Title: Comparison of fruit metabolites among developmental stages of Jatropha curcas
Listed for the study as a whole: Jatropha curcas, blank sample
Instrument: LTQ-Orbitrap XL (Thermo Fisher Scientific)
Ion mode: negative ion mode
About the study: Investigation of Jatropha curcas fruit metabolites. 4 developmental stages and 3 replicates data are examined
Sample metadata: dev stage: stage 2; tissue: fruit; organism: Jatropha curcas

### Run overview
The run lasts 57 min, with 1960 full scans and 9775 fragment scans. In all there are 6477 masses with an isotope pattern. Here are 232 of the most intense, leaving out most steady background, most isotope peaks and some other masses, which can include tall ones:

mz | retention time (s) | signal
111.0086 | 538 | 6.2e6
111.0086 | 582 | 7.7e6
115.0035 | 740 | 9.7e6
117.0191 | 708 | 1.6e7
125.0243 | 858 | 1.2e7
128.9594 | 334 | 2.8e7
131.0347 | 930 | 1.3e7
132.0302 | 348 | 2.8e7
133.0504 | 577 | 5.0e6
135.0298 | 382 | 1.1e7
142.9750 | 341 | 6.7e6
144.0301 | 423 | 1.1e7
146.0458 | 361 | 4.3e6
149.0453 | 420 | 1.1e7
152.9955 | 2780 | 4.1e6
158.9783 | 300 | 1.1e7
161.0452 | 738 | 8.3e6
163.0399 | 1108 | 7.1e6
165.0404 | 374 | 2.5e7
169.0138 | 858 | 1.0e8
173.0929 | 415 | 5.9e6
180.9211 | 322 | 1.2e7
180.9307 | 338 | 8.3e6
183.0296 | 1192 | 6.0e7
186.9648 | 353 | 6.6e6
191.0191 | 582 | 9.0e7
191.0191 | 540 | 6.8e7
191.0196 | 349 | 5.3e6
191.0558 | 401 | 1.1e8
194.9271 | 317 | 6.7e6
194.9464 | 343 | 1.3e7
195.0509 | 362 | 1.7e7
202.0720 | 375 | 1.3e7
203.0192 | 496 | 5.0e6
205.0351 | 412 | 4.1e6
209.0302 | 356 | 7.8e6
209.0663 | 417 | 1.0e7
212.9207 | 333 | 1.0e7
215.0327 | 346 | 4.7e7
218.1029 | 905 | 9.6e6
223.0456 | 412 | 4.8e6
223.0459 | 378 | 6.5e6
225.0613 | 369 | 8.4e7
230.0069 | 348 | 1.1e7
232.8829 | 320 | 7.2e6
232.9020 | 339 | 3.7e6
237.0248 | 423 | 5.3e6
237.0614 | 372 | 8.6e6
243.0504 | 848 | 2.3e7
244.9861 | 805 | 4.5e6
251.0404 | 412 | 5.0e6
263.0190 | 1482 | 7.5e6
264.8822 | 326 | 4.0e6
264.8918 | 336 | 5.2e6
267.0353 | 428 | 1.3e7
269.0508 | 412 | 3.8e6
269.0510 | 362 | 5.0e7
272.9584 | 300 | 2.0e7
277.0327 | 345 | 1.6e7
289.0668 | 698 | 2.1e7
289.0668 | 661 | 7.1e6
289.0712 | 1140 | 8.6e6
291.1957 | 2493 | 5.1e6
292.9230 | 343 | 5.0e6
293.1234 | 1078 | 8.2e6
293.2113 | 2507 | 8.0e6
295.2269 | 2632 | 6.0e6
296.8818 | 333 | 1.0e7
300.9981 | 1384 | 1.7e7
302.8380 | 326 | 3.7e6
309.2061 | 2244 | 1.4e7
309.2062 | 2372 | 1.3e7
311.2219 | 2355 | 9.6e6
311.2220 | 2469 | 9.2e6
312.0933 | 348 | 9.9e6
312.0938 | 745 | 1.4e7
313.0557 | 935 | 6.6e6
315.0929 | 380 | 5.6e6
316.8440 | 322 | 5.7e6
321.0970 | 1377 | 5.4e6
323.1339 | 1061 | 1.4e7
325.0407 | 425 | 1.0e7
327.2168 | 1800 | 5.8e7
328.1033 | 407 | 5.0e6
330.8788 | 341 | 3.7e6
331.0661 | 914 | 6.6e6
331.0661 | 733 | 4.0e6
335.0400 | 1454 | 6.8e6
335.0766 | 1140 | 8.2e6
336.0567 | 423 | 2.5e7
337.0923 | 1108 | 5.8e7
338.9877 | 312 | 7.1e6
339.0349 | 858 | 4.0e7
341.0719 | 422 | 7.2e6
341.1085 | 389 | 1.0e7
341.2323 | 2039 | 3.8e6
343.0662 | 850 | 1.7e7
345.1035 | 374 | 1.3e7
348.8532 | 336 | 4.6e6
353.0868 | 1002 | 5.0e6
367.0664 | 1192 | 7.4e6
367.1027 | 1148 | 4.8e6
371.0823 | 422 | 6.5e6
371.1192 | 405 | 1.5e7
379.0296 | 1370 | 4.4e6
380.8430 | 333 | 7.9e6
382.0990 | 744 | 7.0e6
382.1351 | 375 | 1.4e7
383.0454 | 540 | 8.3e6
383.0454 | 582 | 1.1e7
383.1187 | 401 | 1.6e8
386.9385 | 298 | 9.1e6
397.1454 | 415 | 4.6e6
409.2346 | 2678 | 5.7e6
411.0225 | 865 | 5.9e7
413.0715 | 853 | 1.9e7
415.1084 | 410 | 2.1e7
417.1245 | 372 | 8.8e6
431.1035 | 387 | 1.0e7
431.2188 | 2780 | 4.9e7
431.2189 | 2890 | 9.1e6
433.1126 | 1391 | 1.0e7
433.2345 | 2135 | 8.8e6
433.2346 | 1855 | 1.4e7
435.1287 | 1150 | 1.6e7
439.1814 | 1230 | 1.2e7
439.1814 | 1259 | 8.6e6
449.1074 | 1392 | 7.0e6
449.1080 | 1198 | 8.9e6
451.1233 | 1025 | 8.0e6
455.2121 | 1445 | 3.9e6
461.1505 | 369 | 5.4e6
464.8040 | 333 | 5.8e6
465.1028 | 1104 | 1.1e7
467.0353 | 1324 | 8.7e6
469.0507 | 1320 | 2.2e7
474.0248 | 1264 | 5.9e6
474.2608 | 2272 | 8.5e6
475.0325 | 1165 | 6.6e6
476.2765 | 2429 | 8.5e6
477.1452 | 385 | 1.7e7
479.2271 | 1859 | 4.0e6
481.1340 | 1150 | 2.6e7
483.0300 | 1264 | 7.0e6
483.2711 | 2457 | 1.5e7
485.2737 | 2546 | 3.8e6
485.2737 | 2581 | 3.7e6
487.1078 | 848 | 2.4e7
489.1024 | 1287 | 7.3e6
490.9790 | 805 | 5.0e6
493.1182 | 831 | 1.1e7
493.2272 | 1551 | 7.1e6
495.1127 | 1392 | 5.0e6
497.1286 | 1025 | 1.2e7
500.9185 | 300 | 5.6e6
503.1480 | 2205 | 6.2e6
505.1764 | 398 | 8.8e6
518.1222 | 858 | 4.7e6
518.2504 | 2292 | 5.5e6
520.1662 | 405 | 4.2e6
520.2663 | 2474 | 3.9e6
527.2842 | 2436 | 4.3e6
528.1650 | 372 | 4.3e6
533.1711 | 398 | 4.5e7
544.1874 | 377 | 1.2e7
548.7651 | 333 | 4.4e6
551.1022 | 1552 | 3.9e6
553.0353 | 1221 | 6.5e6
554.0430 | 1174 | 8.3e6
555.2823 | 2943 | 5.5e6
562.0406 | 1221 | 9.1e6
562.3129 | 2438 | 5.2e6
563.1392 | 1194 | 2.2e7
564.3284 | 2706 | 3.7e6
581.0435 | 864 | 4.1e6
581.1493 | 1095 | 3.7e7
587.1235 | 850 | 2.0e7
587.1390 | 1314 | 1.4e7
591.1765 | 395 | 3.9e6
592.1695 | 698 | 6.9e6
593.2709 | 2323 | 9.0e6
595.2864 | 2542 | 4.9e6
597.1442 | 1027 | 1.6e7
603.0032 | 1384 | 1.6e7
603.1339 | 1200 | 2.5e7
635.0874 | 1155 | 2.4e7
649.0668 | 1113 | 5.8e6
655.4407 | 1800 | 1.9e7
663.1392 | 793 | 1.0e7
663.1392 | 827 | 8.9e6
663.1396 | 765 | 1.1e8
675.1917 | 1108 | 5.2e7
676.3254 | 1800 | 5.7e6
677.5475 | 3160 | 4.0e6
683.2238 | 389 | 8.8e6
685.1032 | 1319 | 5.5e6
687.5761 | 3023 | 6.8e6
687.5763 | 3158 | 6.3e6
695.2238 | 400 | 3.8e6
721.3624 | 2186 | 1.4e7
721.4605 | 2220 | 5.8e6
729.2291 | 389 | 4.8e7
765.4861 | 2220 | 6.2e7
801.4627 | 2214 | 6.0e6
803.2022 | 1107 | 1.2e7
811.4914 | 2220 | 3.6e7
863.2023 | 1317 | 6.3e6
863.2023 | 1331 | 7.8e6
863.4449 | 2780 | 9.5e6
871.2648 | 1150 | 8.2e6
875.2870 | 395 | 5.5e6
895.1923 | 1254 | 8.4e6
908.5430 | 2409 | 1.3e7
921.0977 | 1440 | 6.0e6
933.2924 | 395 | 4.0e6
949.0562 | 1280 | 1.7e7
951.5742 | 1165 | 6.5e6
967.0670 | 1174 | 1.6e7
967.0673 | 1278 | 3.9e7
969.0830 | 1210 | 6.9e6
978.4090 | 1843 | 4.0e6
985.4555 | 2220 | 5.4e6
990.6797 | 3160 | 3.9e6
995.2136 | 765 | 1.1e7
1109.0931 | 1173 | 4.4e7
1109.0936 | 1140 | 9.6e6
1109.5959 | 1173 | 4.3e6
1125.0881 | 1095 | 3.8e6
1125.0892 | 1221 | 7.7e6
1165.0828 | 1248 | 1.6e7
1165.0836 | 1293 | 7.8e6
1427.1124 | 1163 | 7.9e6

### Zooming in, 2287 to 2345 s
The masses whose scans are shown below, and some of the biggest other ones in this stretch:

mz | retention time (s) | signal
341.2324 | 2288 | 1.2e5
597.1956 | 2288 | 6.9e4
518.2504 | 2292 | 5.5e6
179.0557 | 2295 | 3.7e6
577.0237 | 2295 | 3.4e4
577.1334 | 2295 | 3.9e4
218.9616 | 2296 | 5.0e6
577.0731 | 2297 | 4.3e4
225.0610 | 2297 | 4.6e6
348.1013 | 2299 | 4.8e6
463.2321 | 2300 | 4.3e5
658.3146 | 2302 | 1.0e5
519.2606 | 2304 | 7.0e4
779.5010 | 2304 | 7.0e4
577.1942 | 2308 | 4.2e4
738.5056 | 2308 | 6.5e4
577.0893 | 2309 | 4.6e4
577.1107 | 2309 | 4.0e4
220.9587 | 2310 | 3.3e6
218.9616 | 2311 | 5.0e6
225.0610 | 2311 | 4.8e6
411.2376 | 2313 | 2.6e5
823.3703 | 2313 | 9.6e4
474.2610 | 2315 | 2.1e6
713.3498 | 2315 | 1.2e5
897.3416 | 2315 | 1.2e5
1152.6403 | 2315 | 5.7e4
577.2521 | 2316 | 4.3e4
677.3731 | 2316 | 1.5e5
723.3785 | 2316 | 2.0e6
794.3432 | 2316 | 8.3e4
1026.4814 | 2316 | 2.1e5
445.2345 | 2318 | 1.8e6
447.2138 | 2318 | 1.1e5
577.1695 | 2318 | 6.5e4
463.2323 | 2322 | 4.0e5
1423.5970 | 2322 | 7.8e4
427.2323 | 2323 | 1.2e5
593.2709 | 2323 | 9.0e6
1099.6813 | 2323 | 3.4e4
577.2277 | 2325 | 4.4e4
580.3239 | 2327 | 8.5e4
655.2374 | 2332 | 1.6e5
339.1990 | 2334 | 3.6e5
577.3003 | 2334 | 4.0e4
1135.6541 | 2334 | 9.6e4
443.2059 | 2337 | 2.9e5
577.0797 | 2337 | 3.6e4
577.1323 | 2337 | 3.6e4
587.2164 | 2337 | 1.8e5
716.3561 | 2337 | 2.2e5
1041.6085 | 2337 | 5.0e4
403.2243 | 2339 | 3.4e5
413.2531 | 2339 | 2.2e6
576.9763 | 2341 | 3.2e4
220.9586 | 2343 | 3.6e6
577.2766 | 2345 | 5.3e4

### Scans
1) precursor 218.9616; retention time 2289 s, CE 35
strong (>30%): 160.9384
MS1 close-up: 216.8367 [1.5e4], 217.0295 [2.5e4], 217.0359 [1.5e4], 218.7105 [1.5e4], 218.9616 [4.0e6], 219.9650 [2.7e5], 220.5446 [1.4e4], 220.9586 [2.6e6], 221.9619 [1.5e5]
Composition C8H5Cl2O3-; not identified further. This scan alone may not settle the call. Much of the strong signal is not assigned to this ion.

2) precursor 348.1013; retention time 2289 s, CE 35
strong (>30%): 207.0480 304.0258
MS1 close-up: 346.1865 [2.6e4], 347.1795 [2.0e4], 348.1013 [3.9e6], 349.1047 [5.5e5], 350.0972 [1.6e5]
Tentatively Ampicillin, CC1(C)SC2C(NC(=O)C(N)c3ccccc3)C(=O)N2C1C(=O)O or a related isomer (C16H19N3O4S, [M-H]-). This scan alone may not settle the call. Estimated probability 0.56.
Peak assignments: m/z 207.0480 C11H11O2S-

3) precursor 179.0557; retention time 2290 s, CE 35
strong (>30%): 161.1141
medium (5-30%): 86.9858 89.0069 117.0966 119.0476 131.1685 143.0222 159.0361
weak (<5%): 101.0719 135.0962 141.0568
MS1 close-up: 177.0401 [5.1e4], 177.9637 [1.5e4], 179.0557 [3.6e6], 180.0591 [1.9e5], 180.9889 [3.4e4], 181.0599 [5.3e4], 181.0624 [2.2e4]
Tentative composition C6H11O6-. This ion alone may not settle the call. Much of the strong signal is not assigned to this ion.

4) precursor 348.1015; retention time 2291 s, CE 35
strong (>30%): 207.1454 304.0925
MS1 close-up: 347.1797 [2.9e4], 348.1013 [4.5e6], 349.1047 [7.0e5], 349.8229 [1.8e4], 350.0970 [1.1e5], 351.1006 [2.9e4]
Tentative composition C16H18N3O4S-. This scan alone may not settle the call. Much of the strong signal is not assigned to this ion.

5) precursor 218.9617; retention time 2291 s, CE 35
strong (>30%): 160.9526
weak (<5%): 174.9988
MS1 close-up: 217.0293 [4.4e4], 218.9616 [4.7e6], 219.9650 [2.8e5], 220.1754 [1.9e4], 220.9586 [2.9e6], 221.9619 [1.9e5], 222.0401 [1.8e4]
Tentatively 2,4-Dichlorophenoxyacetic acid, O=C(O)COc1ccc(Cl)cc1Cl (C8H6Cl2O3, [M-H]-). Much of the strong signal is not assigned to this ion.

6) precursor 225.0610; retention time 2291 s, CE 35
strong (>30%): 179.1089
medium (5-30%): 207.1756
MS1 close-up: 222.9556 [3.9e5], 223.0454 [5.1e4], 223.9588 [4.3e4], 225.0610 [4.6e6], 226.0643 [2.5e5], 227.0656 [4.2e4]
Tentative composition C7H13O8-. This scan alone may not settle the call. Much of the strong signal is not assigned to this ion.

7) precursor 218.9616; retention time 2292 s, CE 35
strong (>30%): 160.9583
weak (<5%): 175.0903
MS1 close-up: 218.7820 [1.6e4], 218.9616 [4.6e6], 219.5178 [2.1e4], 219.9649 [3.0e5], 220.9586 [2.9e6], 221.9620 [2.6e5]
Composition C8H5Cl2O3-; not identified further. Much of the strong signal is not assigned to this ion.

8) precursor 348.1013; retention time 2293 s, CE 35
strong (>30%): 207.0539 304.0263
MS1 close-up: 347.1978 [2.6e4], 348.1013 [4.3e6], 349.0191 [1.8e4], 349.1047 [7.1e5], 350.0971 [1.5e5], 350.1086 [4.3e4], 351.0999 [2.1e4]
Tentatively Ampicillin, CC1(C)SC2C(NC(=O)C(N)c3ccccc3)C(=O)N2C1C(=O)O or a related isomer (C16H19N3O4S, [M-H]-). This scan alone may not settle the call. Estimated probability 0.56.

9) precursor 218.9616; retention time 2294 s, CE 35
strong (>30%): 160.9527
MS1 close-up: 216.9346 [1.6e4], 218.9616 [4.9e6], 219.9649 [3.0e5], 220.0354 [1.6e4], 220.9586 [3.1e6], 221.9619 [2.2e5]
Tentative composition C8H5Cl2O3-. Much of the strong signal is not assigned to this ion.

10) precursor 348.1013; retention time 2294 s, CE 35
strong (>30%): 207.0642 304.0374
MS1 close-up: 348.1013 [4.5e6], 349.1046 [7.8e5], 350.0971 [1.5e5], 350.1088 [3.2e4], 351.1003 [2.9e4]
Tentatively Ampicillin, CC1(C)SC2C(NC(=O)C(N)c3ccccc3)C(=O)N2C1C(=O)O or a related isomer (C16H19N3O4S, [M-H]-). This scan alone may not settle the call. Estimated probability 0.56.
Peak assignments: m/z 304.0374 C13H10N3O4S-

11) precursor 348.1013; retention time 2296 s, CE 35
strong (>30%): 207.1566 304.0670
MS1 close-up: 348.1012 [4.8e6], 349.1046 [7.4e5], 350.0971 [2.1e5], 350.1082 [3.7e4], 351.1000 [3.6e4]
Tentative composition C16H18N3O4S-. This scan alone may not settle the call. Much of the strong signal is not assigned to this ion.

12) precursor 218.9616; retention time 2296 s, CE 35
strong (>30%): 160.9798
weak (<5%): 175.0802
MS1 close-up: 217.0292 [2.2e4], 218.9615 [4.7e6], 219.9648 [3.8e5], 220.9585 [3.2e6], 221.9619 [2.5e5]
Tentative composition C8H5Cl2O3-. Much of the strong signal is not assigned to this ion.

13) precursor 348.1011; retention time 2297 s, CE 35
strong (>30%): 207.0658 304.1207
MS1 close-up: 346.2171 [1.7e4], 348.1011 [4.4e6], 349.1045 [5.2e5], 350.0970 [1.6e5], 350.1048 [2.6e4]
Tentatively Ampicillin, CC1(C)SC2C(NC(=O)C(N)c3ccccc3)C(=O)N2C1C(=O)O or a related isomer (C16H19N3O4S, [M-H]-). This scan alone may not settle the call. Estimated probability 0.56.
Peak assignments: m/z 207.0658 C11H11O4-

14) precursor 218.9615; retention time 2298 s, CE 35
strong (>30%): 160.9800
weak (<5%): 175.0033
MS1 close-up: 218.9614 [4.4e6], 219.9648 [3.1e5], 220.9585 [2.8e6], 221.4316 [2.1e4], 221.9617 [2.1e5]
Tentative composition C8H5Cl2O3-. Much of the strong signal is not assigned to this ion.

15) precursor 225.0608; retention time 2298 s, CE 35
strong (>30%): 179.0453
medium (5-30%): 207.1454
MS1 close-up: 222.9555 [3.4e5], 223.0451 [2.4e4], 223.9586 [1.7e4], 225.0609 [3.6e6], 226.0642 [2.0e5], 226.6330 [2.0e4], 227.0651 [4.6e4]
Tentative composition C7H13O8-. This scan alone may not settle the call. Much of the strong signal is not assigned to this ion.

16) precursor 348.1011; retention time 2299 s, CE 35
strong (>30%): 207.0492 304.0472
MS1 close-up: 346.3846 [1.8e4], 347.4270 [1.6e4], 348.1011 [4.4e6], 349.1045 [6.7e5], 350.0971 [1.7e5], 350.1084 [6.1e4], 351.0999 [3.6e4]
Tentatively Ampicillin, CC1(C)SC2C(NC(=O)C(N)c3ccccc3)C(=O)N2C1C(=O)O or a related isomer (C16H19N3O4S, [M-H]-). This scan alone may not settle the call. Estimated probability 0.68.
Peak assignments: m/z 207.0492 C11H11O2S-

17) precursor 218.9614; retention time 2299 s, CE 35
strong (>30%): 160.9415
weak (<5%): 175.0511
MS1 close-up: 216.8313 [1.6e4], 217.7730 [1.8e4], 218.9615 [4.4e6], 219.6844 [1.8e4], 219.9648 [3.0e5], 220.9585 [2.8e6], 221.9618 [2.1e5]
Composition C8H5Cl2O3-; not identified further. This scan alone may not settle the call. Much of the strong signal is not assigned to this ion.

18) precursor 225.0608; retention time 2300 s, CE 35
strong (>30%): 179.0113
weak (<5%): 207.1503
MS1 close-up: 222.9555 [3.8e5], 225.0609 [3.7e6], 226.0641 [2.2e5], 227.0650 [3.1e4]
Tentative composition C7H13O8-. This scan alone may not settle the call. Much of the strong signal is not assigned to this ion.

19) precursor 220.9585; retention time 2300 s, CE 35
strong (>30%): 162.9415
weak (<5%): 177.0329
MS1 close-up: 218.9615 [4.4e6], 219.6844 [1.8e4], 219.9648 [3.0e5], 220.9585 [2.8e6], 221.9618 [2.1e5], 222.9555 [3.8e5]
Tentative composition C8H5Cl2O3-. What was isolated is the M+2 isotope of that ion.

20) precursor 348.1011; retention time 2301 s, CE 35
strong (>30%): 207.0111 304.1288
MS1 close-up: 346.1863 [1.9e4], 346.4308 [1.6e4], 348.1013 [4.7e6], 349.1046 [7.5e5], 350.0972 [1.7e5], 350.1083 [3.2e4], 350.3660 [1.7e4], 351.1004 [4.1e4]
Tentatively Ampicillin, CC1(C)SC2C(NC(=O)C(N)c3ccccc3)C(=O)N2C1C(=O)O or a related isomer (C16H19N3O4S, [M-H]-). This scan alone may not settle the call. Estimated probability 0.68.
Peak assignments: m/z 304.1288 C15H18N3O4- | m/z 207.0111 C10H7O3S-

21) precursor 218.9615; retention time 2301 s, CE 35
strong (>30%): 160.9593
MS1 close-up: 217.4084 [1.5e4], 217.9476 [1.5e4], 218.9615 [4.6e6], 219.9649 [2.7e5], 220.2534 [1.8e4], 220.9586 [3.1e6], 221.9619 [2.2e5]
Composition C8H5Cl2O3-; not identified further. This scan alone may not settle the call. Much of the strong signal is not assigned to this ion.

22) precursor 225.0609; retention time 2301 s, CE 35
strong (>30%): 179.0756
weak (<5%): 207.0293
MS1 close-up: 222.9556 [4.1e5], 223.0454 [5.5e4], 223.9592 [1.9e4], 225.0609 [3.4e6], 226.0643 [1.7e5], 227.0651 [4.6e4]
Tentative composition C7H13O8-. This scan alone may not settle the call. Much of the strong signal is not assigned to this ion.

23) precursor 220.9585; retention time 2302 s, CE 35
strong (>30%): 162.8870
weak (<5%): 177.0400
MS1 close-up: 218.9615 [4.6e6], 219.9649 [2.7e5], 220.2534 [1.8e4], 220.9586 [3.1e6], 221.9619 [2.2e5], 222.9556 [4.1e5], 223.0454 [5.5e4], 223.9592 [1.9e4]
Tentative composition C8H5Cl2O3-. What was isolated is the M+2 isotope of that ion.

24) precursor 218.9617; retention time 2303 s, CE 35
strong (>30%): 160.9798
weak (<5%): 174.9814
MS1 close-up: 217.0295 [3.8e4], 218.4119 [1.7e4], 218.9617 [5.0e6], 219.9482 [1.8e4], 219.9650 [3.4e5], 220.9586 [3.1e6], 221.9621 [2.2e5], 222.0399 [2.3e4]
Tentative composition C8H5Cl2O3-. This scan alone may not settle the call. Much of the strong signal is not assigned to this ion.

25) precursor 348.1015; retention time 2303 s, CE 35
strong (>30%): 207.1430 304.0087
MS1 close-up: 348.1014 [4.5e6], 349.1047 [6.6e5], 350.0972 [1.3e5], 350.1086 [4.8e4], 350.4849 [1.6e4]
Tentative composition C16H18N3O4S-. This scan alone may not settle the call. Much of the strong signal is not assigned to this ion.

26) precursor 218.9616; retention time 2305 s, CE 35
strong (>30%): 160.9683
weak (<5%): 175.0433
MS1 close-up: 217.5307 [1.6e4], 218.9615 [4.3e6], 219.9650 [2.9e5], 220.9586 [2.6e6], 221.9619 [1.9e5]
Tentative composition C8H5Cl2O3-. Much of the strong signal is not assigned to this ion.

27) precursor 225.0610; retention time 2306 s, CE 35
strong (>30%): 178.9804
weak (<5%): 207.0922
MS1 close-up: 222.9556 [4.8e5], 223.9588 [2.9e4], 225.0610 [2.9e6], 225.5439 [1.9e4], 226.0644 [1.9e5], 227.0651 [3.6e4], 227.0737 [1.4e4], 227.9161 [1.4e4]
Tentative composition C7H13O8-. Much of the strong signal is not assigned to this ion.

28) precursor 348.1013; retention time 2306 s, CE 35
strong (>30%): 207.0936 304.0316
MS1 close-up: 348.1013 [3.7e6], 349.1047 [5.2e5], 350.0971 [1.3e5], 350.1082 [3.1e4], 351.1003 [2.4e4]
Tentatively Ampicillin, CC1(C)SC2C(NC(=O)C(N)c3ccccc3)C(=O)N2C1C(=O)O or a related isomer (C16H19N3O4S, [M-H]-). This scan alone may not settle the call. Estimated probability 0.68.
Peak assignments: m/z 207.0936 C14H11N2-

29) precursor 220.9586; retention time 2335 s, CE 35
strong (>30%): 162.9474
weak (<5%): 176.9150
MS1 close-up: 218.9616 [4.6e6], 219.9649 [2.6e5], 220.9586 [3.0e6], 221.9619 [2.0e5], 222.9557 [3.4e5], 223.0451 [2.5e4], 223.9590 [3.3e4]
Composition C8H5Cl2O3-; not identified further. What was isolated is the M+2 isotope of that ion.

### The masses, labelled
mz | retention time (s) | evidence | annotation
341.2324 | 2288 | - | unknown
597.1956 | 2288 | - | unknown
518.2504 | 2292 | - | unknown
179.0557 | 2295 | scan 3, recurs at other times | tentatively C6H11O6- (the spectrum may be mixed) (perhaps background, or a peak's tail)
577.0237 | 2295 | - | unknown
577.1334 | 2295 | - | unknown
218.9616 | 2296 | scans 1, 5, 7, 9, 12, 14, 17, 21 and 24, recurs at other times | tentatively 2,4-Dichlorophenoxyacetic acid, C8H6Cl2O3 [M-H]- (the spectrum may be mixed) (perhaps background, or a peak's tail)
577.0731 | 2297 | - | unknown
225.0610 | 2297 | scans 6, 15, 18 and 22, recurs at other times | tentatively C7H13O8- (the spectrum may be mixed) (perhaps background, or a peak's tail)
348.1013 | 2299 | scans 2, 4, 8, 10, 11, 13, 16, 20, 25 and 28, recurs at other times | tentatively Ampicillin or an isomer, C16H19N3O4S [M-H]- (perhaps background, or a peak's tail)
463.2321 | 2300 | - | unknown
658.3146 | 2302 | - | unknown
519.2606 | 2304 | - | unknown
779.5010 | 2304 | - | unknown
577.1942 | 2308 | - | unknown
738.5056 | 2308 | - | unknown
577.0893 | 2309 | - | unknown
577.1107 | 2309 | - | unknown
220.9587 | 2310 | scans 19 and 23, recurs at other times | perhaps an isotope peak of C8H5Cl2O3- (perhaps background, or a peak's tail)
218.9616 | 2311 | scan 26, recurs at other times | tentatively C8H5Cl2O3- (the spectrum may be mixed) (perhaps background, or a peak's tail)
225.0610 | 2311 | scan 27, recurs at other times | tentatively C7H13O8- (the spectrum may be mixed) (perhaps background, or a peak's tail)
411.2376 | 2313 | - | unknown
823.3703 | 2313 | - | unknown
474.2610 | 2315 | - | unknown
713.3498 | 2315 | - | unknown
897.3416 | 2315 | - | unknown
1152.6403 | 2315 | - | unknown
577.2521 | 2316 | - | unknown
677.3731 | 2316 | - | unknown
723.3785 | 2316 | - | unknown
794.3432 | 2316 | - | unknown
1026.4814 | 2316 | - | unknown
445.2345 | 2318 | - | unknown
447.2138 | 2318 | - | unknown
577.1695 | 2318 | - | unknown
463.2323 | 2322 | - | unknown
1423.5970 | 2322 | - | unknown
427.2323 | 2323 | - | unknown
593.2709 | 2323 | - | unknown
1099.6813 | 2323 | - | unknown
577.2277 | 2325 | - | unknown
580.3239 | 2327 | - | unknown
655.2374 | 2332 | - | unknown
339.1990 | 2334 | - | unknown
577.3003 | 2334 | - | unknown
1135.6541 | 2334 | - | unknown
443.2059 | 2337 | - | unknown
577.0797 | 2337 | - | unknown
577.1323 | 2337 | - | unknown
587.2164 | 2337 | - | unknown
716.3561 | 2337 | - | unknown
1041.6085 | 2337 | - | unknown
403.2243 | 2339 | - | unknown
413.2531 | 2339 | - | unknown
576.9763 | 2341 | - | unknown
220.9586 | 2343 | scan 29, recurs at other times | perhaps an isotope peak of C8H5Cl2O3- (perhaps background, or a peak's tail)
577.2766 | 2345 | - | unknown